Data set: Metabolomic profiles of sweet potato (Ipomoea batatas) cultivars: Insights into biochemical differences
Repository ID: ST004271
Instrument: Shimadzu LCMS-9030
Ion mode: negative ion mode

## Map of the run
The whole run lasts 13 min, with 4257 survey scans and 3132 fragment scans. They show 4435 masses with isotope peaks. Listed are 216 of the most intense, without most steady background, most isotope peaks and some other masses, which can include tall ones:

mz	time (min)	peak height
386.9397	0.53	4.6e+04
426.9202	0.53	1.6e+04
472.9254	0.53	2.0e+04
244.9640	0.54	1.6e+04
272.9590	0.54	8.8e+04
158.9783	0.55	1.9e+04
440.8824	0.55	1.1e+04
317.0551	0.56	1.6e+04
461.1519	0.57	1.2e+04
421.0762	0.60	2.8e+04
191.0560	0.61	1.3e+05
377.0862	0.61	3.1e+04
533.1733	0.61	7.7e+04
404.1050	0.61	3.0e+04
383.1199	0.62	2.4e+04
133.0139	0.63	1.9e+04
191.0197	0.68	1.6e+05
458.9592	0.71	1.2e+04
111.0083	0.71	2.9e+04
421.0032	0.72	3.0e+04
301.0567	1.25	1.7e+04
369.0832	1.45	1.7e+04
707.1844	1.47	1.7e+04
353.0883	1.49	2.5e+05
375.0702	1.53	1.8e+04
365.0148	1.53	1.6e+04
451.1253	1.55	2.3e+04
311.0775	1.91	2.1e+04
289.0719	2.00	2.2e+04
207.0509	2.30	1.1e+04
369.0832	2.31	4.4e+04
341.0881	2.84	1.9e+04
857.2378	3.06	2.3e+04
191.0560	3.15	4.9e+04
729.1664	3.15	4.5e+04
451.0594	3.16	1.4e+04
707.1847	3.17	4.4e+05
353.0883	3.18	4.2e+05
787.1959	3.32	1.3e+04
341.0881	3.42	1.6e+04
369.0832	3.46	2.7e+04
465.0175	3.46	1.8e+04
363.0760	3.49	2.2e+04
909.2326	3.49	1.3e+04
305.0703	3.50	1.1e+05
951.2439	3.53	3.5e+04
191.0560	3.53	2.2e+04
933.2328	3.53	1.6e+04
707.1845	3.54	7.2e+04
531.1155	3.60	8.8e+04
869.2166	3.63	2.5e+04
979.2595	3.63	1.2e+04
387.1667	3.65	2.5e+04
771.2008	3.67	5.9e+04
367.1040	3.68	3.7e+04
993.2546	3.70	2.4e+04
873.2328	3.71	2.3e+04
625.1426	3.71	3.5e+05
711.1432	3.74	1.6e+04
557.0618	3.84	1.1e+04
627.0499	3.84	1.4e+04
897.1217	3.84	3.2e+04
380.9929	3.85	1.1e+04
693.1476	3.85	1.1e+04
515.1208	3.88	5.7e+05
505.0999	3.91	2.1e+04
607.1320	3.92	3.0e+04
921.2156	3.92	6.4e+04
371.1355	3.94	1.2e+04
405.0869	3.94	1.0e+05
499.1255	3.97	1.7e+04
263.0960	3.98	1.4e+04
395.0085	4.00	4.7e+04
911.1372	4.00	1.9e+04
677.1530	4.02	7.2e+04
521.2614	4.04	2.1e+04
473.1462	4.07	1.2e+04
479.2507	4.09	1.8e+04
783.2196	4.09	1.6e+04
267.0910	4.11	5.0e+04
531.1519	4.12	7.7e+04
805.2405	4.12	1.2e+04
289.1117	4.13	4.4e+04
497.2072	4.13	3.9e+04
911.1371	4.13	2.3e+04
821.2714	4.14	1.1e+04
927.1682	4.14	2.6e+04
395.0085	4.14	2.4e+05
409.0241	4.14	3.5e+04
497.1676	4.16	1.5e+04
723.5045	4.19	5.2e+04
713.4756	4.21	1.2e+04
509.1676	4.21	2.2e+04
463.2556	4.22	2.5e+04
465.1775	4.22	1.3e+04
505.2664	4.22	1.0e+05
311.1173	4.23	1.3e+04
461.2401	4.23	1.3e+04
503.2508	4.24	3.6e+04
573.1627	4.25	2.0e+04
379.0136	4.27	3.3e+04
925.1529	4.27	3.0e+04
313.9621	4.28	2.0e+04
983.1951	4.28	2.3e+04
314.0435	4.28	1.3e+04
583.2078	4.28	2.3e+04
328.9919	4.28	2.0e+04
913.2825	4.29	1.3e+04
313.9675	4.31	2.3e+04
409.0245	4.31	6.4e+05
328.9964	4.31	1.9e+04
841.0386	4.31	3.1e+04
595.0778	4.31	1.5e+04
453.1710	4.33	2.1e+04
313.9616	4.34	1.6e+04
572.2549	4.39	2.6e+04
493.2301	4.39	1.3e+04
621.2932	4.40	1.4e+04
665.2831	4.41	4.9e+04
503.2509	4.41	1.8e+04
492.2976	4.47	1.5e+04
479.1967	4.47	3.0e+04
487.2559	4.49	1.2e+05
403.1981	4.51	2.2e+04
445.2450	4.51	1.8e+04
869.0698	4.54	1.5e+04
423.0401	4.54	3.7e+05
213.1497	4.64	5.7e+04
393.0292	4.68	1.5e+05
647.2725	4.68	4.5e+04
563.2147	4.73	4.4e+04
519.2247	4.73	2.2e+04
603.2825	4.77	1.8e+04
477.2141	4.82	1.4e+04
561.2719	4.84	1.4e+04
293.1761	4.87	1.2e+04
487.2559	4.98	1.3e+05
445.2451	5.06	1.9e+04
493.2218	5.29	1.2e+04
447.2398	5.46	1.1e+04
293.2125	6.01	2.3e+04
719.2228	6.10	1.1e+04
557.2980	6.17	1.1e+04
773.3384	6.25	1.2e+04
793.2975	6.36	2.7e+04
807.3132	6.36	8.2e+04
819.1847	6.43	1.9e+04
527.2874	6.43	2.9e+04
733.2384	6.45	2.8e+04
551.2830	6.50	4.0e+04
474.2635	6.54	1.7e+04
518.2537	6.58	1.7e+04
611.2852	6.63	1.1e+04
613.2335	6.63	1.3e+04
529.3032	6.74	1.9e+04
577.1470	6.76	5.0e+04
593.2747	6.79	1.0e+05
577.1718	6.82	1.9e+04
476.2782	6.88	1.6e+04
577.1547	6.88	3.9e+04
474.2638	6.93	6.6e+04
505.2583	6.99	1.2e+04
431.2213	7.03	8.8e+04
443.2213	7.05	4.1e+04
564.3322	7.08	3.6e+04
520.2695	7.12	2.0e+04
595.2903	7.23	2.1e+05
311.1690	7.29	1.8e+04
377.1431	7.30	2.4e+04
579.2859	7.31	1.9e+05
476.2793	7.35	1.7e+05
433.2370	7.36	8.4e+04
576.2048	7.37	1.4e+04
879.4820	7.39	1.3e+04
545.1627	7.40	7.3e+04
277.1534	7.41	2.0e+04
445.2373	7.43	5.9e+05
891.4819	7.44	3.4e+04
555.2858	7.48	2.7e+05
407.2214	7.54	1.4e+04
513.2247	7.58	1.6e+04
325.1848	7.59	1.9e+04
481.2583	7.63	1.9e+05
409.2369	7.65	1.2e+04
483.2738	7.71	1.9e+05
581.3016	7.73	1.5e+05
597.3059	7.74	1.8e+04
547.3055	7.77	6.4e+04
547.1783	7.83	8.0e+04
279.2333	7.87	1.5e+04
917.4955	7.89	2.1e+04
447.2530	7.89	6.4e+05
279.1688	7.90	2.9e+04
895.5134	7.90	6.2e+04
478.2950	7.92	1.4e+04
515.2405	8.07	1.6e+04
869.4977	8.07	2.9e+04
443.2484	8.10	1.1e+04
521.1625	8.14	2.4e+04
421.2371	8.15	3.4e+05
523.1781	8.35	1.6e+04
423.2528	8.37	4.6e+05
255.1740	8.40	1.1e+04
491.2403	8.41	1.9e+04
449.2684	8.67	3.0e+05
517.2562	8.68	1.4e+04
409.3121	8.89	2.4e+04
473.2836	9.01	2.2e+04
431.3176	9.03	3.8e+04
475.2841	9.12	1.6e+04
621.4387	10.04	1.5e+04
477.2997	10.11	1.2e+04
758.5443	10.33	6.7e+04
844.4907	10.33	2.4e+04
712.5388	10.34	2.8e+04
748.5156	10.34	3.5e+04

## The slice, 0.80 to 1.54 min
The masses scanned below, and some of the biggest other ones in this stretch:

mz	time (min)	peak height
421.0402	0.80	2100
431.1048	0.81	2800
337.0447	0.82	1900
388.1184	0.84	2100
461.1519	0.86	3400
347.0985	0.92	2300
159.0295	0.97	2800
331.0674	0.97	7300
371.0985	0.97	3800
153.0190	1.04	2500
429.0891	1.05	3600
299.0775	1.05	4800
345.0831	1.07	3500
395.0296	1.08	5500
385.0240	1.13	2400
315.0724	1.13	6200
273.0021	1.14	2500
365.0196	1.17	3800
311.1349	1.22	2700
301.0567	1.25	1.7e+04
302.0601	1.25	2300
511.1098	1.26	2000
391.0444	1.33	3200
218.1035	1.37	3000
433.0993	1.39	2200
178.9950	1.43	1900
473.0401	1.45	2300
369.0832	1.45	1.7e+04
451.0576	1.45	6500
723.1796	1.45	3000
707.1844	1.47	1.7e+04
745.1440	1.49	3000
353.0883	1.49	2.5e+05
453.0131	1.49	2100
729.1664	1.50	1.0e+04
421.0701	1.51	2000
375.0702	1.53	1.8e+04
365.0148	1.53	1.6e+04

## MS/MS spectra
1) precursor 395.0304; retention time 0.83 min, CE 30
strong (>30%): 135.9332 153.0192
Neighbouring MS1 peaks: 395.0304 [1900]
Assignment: Ion C13H15O12S-, likely [M-H]- of C13H16O12S; structure open. This scan alone may not settle the call.
Annotated peaks:
  153.0192 C7H5O4-

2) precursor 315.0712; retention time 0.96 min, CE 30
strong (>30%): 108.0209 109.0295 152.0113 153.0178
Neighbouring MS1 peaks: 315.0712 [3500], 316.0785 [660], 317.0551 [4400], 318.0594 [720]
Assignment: Ion C13H15O9-, likely [M-H]- of C13H16O9; structure open.
Candidates for C13H16O9 [M-H]-, with the chance of each:
  gentisic acid 5-O-beta-glucoside, O=C(O)c1cc(OC2OC(CO)C(O)C(O)C2O)ccc1O (15%)
  Protocatechuic acid 4-O-beta-glucoside, O=C(O)c1ccc(OC2OC(CO)C(O)C(O)C2O)c(O)c1 (4%)
  2,3-dihydroxybenzoic acid 3-O-glucoside, O=C(O)c1cccc(OC2OC(CO)C(O)C(O)C2O)c1O (3%)
  2,5-dihydroxybenzoic acid 2-O-glucoside, O=C(O)c1cc(O)ccc1OC1OC(CO)C(O)C(O)C1O (3%)
  something else (75%)
Annotated peaks:
  108.0209 C6H4O2-•
  109.0295 C6H5O2-
  152.0113 C7H4O4-•

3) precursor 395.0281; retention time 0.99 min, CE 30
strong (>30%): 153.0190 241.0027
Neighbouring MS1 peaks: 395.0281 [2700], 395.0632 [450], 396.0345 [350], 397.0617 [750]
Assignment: The ion is C13H15O12S-.
Annotated peaks:
  153.0190 C7H5O4-
  241.0027 C6H9O8S-

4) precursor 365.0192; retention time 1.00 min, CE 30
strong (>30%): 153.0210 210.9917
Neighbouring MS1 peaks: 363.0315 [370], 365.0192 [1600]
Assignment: The ion is C12H13O11S-.
Annotated peaks:
  210.9917 C5H7O7S-

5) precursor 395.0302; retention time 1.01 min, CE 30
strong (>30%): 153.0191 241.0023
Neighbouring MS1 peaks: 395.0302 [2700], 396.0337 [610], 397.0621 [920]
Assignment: The ion is C13H15O12S-.
Annotated peaks:
  153.0191 C7H5O4-
  241.0023 C6H9O8S-

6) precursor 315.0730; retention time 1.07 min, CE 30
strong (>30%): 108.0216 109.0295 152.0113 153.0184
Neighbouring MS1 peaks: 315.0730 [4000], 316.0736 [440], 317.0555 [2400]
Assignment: Ion C13H15O9-, likely [M-H]- of C13H16O9; structure open. Class: Organooxygen compounds.
Candidates for C13H16O9 [M-H]-, with the chance of each:
  gentisic acid 5-O-beta-glucoside, O=C(O)c1cc(OC2OC(CO)C(O)C(O)C2O)ccc1O (15%)
  Protocatechuic acid 4-O-beta-glucoside, O=C(O)c1ccc(OC2OC(CO)C(O)C(O)C2O)c(O)c1 (4%)
  2,3-dihydroxybenzoic acid 3-O-glucoside, O=C(O)c1cccc(OC2OC(CO)C(O)C(O)C2O)c1O (3%)
  2,5-dihydroxybenzoic acid 2-O-glucoside, O=C(O)c1cc(O)ccc1OC1OC(CO)C(O)C(O)C1O (3%)
  something else (75%)
Annotated peaks:
  108.0216 C6H4O2-•
  109.0295 C6H5O2-
  152.0113 C7H4O4-•
  153.0184 C7H5O4-

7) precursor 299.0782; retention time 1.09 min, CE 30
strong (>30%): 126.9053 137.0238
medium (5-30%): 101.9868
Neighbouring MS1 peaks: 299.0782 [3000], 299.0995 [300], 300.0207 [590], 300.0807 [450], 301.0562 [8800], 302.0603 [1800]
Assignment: Best ion formula, uncertain: C13H15O8-. Another ion of the same compound would help confirm this. Some main peaks are unassigned, so the spectrum may be mixed.

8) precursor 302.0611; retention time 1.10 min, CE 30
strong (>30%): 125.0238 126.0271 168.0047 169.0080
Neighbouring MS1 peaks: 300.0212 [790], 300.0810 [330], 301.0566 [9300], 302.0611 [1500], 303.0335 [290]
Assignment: The ion is C12H13O9-. The selected precursor is its M+1 isotope peak.

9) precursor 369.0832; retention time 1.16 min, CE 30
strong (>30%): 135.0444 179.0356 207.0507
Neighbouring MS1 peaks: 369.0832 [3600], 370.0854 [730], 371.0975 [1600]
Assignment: Ion C16H17O10-, likely [M-H]- of C16H18O10; structure open.
Candidates for C16H18O10 [M-H]-, with the chance of each:
  O=C(C=Cc1ccc(O)c(O)c1)OC1CC(O)(C(=O)O)C(O)C(O)C1O (21%)
  O=C(C=Cc1ccc(O)c(O)c1)OC1C(O)C(O)CC(O)(C(=O)O)C1O (in silico) (9%)
  something else (70%)
Annotated peaks:
  135.0444 C8H7O2-
  179.0356 C9H7O4-
  207.0507 C7H11O7-

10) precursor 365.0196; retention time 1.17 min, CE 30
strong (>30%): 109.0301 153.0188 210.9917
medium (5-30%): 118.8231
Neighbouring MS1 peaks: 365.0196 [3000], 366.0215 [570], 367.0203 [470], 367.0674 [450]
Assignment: The ion is C12H13O11S-. This scan alone may not settle the call.
Annotated peaks:
  109.0301 C6H5O2-
  153.0188 C7H5O4-
  210.9917 C5H7O7S-

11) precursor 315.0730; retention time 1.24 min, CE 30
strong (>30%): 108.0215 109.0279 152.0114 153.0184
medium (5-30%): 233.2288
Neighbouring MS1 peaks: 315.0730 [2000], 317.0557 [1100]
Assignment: Ion C13H15O9-, likely [M-H]- of C13H16O9; structure open.
Candidates for C13H16O9 [M-H]-, with the chance of each:
  gentisic acid 5-O-beta-glucoside, O=C(O)c1cc(OC2OC(CO)C(O)C(O)C2O)ccc1O (15%)
  Protocatechuic acid 4-O-beta-glucoside, O=C(O)c1ccc(OC2OC(CO)C(O)C(O)C2O)c(O)c1 (4%)
  2,3-dihydroxybenzoic acid 3-O-glucoside, O=C(O)c1cccc(OC2OC(CO)C(O)C(O)C2O)c1O (3%)
  2,5-dihydroxybenzoic acid 2-O-glucoside, O=C(O)c1cc(O)ccc1OC1OC(CO)C(O)C(O)C1O (3%)
  something else (75%)
Annotated peaks:
  108.0215 C6H4O2-•
  152.0114 C7H4O4-•
  153.0184 C7H5O4-

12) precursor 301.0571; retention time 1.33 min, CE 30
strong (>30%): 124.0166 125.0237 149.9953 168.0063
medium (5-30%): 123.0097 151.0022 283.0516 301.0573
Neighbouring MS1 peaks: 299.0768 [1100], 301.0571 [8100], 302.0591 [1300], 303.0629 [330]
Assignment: Ion C12H13O9-, likely [M-H]- of C12H14O9; structure open.
Annotated peaks:
  124.0166 C6H4O3-•
  125.0237 C6H5O3-
  168.0063 C7H4O5-•
  301.0573 C12H13O9- precursor

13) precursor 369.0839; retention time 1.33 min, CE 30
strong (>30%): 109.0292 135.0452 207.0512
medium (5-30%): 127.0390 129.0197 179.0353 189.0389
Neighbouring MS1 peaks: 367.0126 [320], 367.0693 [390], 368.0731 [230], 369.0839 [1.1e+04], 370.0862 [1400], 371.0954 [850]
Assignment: Ion C16H17O10-, likely [M-H]- of C16H18O10; structure open.
Candidates for C16H18O10 [M-H]-, with the chance of each:
  O=C(C=Cc1ccc(O)c(O)c1)OC1CC(O)(C(=O)O)C(O)C(O)C1O (13%)
  O=C(C=Cc1ccc(O)c(O)c1)OC1C(O)C(O)CC(O)(C(=O)O)C1O (in silico) (6%)
  something else (81%)
Annotated peaks:
  109.0292 C6H5O2-
  127.0390 C6H7O3-
  129.0197 C5H5O4-
  135.0452 C8H7O2-
  179.0353 C9H7O4-
  207.0512 C7H11O7-

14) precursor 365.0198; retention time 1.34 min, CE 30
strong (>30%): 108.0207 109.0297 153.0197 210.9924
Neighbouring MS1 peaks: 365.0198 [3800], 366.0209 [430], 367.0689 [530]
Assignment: The ion is C12H13O11S-. This scan alone may not settle the call.
Annotated peaks:
  108.0207 C6H4O2-•
  109.0297 C6H5O2-
  153.0197 C7H5O4-
  210.9924 C5H7O7S-

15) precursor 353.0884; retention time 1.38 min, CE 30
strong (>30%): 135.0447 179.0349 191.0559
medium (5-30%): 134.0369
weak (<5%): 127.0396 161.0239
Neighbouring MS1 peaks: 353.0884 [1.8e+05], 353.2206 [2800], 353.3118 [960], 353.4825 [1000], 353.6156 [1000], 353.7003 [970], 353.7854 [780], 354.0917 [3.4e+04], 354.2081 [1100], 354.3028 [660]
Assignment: Putatively Chlorogenic Acid (C16H18O9, [M-H]-): O=C(C=Cc1ccc(O)c(O)c1)OC1CC(O)(C(=O)O)CC(O)C1O.
Annotated peaks:
  127.0396 C6H7O3-
  135.0447 C8H7O2- (piece *C=Cc1ccc(O)c(O)c1)
  161.0239 C9H5O3- (piece *C(=O)C=Cc1ccc(O)c(O)c1)
  179.0349 C9H7O4- caffeate
  191.0559 C7H11O6- quinate

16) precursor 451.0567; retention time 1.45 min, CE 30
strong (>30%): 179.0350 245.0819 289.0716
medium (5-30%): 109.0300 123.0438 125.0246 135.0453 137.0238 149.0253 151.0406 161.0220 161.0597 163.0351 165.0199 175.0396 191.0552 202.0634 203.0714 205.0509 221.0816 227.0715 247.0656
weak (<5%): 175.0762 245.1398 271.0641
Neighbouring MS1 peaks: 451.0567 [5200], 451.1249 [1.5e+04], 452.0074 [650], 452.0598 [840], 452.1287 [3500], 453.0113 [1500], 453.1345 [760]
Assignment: Ranked ion formulas (unconfirmed): C17H15N4O9S- 0.09. Small ions: 125.0246 C6H5O3-, 109.0300 C6H5O2-. The spectrum may be mixed.

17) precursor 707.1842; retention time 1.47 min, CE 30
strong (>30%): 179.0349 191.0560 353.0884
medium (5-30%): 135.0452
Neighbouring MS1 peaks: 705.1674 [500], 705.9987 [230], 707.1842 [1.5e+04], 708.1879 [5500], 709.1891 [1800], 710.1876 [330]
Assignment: Elutes with scan 15, and together they fit one molecule, C16H18O9, as [M-H]- there and [2M-H]- here. That would make the ion C32H35O18-.
Annotated peaks:
  135.0452 C8H7O2-
  179.0349 C9H7O4-
  191.0560 C7H11O6-
  353.0884 C16H17O9-

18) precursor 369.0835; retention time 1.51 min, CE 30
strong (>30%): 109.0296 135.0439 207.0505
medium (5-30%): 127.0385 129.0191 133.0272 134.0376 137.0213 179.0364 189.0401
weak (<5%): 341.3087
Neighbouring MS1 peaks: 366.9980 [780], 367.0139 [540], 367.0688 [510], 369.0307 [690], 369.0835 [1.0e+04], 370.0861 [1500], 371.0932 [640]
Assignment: The ion is C16H17O10-.
Annotated peaks:
  109.0296 C6H5O2-
  129.0191 C5H5O4-
  189.0401 C7H9O6-
  207.0505 C7H11O7-

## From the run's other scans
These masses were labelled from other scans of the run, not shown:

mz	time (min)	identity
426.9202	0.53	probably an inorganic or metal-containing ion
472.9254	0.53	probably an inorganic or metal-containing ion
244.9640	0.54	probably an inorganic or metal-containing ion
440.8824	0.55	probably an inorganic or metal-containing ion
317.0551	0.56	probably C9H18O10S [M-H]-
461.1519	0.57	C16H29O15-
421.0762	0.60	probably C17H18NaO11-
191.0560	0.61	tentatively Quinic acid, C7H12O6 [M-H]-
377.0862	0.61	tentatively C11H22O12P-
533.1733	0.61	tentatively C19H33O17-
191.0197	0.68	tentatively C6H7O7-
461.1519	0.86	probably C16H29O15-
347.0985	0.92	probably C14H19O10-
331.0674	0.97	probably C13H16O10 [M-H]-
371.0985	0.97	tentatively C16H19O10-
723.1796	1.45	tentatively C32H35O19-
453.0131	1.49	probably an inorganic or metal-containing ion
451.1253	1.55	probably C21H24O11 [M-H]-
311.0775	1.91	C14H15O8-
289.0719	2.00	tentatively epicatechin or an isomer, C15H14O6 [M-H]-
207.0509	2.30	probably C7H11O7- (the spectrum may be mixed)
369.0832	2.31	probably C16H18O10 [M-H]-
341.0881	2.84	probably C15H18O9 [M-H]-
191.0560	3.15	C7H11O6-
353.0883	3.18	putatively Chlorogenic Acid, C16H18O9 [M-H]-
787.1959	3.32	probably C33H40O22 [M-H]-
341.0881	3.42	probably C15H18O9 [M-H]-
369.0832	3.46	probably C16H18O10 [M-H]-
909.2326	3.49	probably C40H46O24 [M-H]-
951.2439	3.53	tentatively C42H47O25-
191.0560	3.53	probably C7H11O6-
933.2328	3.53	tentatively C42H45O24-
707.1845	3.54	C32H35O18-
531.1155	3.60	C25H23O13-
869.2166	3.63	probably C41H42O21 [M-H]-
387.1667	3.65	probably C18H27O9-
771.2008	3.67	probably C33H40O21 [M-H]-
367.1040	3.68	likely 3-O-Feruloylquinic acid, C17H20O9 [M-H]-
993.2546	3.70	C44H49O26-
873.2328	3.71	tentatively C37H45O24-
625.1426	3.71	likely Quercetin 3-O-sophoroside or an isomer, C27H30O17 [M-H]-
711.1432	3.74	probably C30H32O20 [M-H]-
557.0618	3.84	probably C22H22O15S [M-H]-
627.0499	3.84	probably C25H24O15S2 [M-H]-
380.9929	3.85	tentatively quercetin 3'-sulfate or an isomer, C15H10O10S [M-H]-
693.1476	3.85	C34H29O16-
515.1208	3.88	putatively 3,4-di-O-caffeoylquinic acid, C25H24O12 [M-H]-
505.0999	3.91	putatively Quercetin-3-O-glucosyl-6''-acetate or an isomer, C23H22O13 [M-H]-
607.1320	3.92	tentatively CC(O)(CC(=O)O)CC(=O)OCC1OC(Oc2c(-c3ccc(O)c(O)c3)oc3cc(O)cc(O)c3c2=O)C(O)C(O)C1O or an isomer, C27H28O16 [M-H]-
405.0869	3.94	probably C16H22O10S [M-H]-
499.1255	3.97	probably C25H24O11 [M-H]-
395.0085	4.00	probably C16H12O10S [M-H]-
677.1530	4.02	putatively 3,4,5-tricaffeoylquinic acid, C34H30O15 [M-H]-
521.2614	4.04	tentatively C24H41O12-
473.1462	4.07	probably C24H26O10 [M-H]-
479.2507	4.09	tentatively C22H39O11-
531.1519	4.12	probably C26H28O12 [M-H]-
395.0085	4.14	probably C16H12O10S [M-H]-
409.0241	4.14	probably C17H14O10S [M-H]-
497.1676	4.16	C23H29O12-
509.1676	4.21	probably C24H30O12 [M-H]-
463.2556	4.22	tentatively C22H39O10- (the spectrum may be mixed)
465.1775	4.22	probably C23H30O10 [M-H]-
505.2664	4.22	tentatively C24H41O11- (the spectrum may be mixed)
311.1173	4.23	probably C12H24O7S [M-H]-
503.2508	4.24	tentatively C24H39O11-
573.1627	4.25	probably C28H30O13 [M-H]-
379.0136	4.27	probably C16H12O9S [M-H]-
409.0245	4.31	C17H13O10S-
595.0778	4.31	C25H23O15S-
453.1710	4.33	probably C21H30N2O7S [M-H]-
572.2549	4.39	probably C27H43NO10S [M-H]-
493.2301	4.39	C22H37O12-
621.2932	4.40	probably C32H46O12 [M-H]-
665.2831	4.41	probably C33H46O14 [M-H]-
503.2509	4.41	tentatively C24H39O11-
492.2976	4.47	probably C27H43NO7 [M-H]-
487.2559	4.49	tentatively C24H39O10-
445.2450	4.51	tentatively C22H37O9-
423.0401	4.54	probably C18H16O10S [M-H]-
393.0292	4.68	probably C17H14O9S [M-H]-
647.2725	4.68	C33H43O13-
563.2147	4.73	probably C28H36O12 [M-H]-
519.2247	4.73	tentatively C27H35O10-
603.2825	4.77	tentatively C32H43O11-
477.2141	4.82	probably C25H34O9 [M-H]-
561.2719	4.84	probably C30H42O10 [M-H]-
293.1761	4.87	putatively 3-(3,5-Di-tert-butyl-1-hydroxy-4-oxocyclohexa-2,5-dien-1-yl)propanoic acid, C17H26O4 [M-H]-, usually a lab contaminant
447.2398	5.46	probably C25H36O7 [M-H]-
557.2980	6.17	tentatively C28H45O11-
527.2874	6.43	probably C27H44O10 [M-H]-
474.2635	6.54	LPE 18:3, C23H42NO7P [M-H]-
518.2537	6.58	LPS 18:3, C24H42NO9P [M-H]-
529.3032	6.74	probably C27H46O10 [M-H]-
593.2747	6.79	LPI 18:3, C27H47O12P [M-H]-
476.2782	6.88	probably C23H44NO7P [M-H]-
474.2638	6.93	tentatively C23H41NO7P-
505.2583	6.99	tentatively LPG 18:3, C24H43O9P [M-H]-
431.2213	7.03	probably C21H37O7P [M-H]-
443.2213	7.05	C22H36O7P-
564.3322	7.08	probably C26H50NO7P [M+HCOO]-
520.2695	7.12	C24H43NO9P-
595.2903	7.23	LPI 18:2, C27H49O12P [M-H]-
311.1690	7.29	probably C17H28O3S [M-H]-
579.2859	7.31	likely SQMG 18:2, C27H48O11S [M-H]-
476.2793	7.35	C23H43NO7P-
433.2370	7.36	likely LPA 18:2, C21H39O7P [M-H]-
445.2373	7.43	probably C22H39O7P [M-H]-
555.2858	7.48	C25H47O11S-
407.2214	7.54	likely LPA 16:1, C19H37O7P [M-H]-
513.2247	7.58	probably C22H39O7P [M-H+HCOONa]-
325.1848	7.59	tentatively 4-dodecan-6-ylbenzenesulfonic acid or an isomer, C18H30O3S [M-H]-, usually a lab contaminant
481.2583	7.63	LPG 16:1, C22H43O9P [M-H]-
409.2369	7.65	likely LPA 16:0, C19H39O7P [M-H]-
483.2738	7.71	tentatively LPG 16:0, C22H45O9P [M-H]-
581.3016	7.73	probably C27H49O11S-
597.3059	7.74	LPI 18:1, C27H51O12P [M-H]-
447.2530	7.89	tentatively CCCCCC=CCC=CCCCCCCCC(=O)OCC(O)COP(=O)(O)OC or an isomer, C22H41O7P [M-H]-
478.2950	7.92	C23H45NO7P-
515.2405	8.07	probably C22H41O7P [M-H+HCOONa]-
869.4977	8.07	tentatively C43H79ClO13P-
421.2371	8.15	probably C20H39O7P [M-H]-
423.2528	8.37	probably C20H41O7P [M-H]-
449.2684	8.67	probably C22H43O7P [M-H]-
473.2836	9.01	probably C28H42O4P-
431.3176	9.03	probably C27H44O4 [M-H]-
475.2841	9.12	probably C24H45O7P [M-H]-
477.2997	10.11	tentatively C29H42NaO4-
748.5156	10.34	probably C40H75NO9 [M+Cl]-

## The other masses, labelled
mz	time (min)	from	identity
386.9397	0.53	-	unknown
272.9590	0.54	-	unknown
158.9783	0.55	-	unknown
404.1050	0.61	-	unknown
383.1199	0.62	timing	probably [2M-H]- of the molecule that gives 191.0560 (tentatively Quinic acid)
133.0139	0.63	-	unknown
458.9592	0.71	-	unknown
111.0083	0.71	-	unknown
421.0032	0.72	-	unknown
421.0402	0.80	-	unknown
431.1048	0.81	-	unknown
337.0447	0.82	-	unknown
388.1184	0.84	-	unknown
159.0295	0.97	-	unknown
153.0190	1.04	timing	probably an in-source fragment of the molecule that gives 395.0296 (C13H16O12S)
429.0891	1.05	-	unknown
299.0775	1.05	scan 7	tentatively C13H15O8- (the spectrum may be mixed)
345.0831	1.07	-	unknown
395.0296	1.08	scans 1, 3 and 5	probably C13H16O12S [M-H]-
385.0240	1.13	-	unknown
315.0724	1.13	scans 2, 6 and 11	probably C13H16O9 [M-H]-
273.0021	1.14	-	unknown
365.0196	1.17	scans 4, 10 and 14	C12H13O11S-
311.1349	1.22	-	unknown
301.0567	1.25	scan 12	probably C12H14O9 [M-H]-
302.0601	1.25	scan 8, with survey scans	probably an isotope peak of 301.0567
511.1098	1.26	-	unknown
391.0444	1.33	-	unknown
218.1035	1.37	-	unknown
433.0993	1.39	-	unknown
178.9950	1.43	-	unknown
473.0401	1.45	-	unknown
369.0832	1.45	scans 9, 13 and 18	probably C16H18O10 [M-H]-
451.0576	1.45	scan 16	unknown
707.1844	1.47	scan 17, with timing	probably [2M-H]- of the molecule that gives 353.0883 (putatively Chlorogenic Acid)
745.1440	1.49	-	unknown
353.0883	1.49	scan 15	putatively Chlorogenic Acid, C16H18O9 [M-H]-
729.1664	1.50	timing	probably [2M+Na-2H]- of the molecule that gives 353.0883 (putatively Chlorogenic Acid)
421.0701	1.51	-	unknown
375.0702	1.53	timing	probably [M+Na-2H]- of the molecule that gives 353.0883 (putatively Chlorogenic Acid)
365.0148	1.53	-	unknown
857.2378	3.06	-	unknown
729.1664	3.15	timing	probably [2M+Na-2H]- of the molecule that gives 353.0883 (putatively Chlorogenic Acid)
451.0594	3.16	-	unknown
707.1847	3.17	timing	probably [2M-H]- of the molecule that gives 353.0883 (putatively Chlorogenic Acid)
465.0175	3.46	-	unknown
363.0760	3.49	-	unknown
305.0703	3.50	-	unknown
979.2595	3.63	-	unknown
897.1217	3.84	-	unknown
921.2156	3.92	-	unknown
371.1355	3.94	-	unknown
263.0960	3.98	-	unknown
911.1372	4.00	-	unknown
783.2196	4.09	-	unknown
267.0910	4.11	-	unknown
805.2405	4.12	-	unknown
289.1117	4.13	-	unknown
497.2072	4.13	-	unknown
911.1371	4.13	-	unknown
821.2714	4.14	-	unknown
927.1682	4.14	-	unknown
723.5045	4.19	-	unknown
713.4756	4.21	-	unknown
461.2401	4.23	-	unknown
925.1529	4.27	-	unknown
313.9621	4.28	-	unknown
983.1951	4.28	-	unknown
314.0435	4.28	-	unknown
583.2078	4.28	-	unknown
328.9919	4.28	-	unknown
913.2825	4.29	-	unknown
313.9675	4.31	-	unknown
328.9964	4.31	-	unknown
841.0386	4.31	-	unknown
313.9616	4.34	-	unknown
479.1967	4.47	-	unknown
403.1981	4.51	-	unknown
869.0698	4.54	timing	probably [2M+Na-2H]- of the molecule that gives 423.0401 (C18H16O10S)
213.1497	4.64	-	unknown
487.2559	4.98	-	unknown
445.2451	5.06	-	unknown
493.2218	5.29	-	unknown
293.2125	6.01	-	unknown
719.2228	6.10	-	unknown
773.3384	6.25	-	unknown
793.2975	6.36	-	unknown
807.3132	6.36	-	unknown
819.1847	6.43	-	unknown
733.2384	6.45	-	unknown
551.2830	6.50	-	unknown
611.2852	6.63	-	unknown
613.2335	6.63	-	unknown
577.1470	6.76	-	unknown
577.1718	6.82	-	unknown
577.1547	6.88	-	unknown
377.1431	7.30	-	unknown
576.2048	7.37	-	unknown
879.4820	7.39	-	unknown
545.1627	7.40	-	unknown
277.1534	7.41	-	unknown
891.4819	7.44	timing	probably [2M-H]- of the molecule that gives 445.2373 (C22H39O7P)
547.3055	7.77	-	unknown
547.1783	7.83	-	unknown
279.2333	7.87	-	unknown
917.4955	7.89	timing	probably [2M+Na-2H]- of the molecule that gives 447.2530 (tentatively CCCCCC=CCC=CCCCCCCCC(=O)OCC(O)COP(=O)(O)OC or an isomer)
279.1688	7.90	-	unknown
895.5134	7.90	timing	probably [2M-H]- of the molecule that gives 447.2530 (tentatively CCCCCC=CCC=CCCCCCCCC(=O)OCC(O)COP(=O)(O)OC or an isomer)
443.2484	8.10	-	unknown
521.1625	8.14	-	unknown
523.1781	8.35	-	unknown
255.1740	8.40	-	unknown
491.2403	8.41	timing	probably [M-H+HCOONa]- of the molecule that gives 423.2528 (C20H41O7P)
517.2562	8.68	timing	probably [M-H+HCOONa]- of the molecule that gives 449.2684 (C22H43O7P)
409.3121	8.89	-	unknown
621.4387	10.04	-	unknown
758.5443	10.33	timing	probably [M+HCOO]- of the molecule that gives 748.5156 (C40H75NO9)
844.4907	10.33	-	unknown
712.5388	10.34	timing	probably [M-H]- of the molecule that gives 748.5156 (C40H75NO9)

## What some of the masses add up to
- At 0.61 min, 2 masses probably come from one molecule, tentatively Quinic acid (C7H12O6): 191.0560 [M-H]- and 383.1199 [2M-H]-.
- At 1.08 min, 2 masses probably come from one molecule, C13H16O12S: 395.0296 [M-H]- and 153.0190 fragment.
- At 1.49 min, 4 masses probably come from one molecule, putatively Chlorogenic Acid (C16H18O9): 353.0883 [M-H]-, 375.0702 [M+Na-2H]-, 707.1844 [2M-H]- and 729.1664 [2M+Na-2H]-.
- At 3.18 min, 3 masses probably come from one molecule, putatively Chlorogenic Acid (C16H18O9): 353.0883 [M-H]-, 707.1847 [2M-H]- and 729.1664 [2M+Na-2H]-.
- At 4.54 min, 2 masses probably come from one molecule, C18H16O10S: 423.0401 [M-H]- and 869.0698 [2M+Na-2H]-.
- At 7.43 min, 2 masses probably come from one molecule, C22H39O7P: 445.2373 [M-H]- and 891.4819 [2M-H]-.
- At 7.89 min, 3 masses probably come from one molecule, tentatively CCCCCC=CCC=CCCCCCCCC(=O)OCC(O)COP(=O)(O)OC or an isomer (C22H41O7P): 447.2530 [M-H]-, 895.5134 [2M-H]- and 917.4955 [2M+Na-2H]-.
- At 8.37 min, 2 masses probably come from one molecule, C20H41O7P: 423.2528 [M-H]- and 491.2403 [M-H+HCOONa]-.
- At 8.67 min, 2 masses probably come from one molecule, C22H43O7P: 449.2684 [M-H]- and 517.2562 [M-H+HCOONa]-.
- At 10.34 min, 3 masses probably come from one molecule, C40H75NO9: 748.5156 [M+Cl]-, 712.5388 [M-H]- and 758.5443 [M+HCOO]-.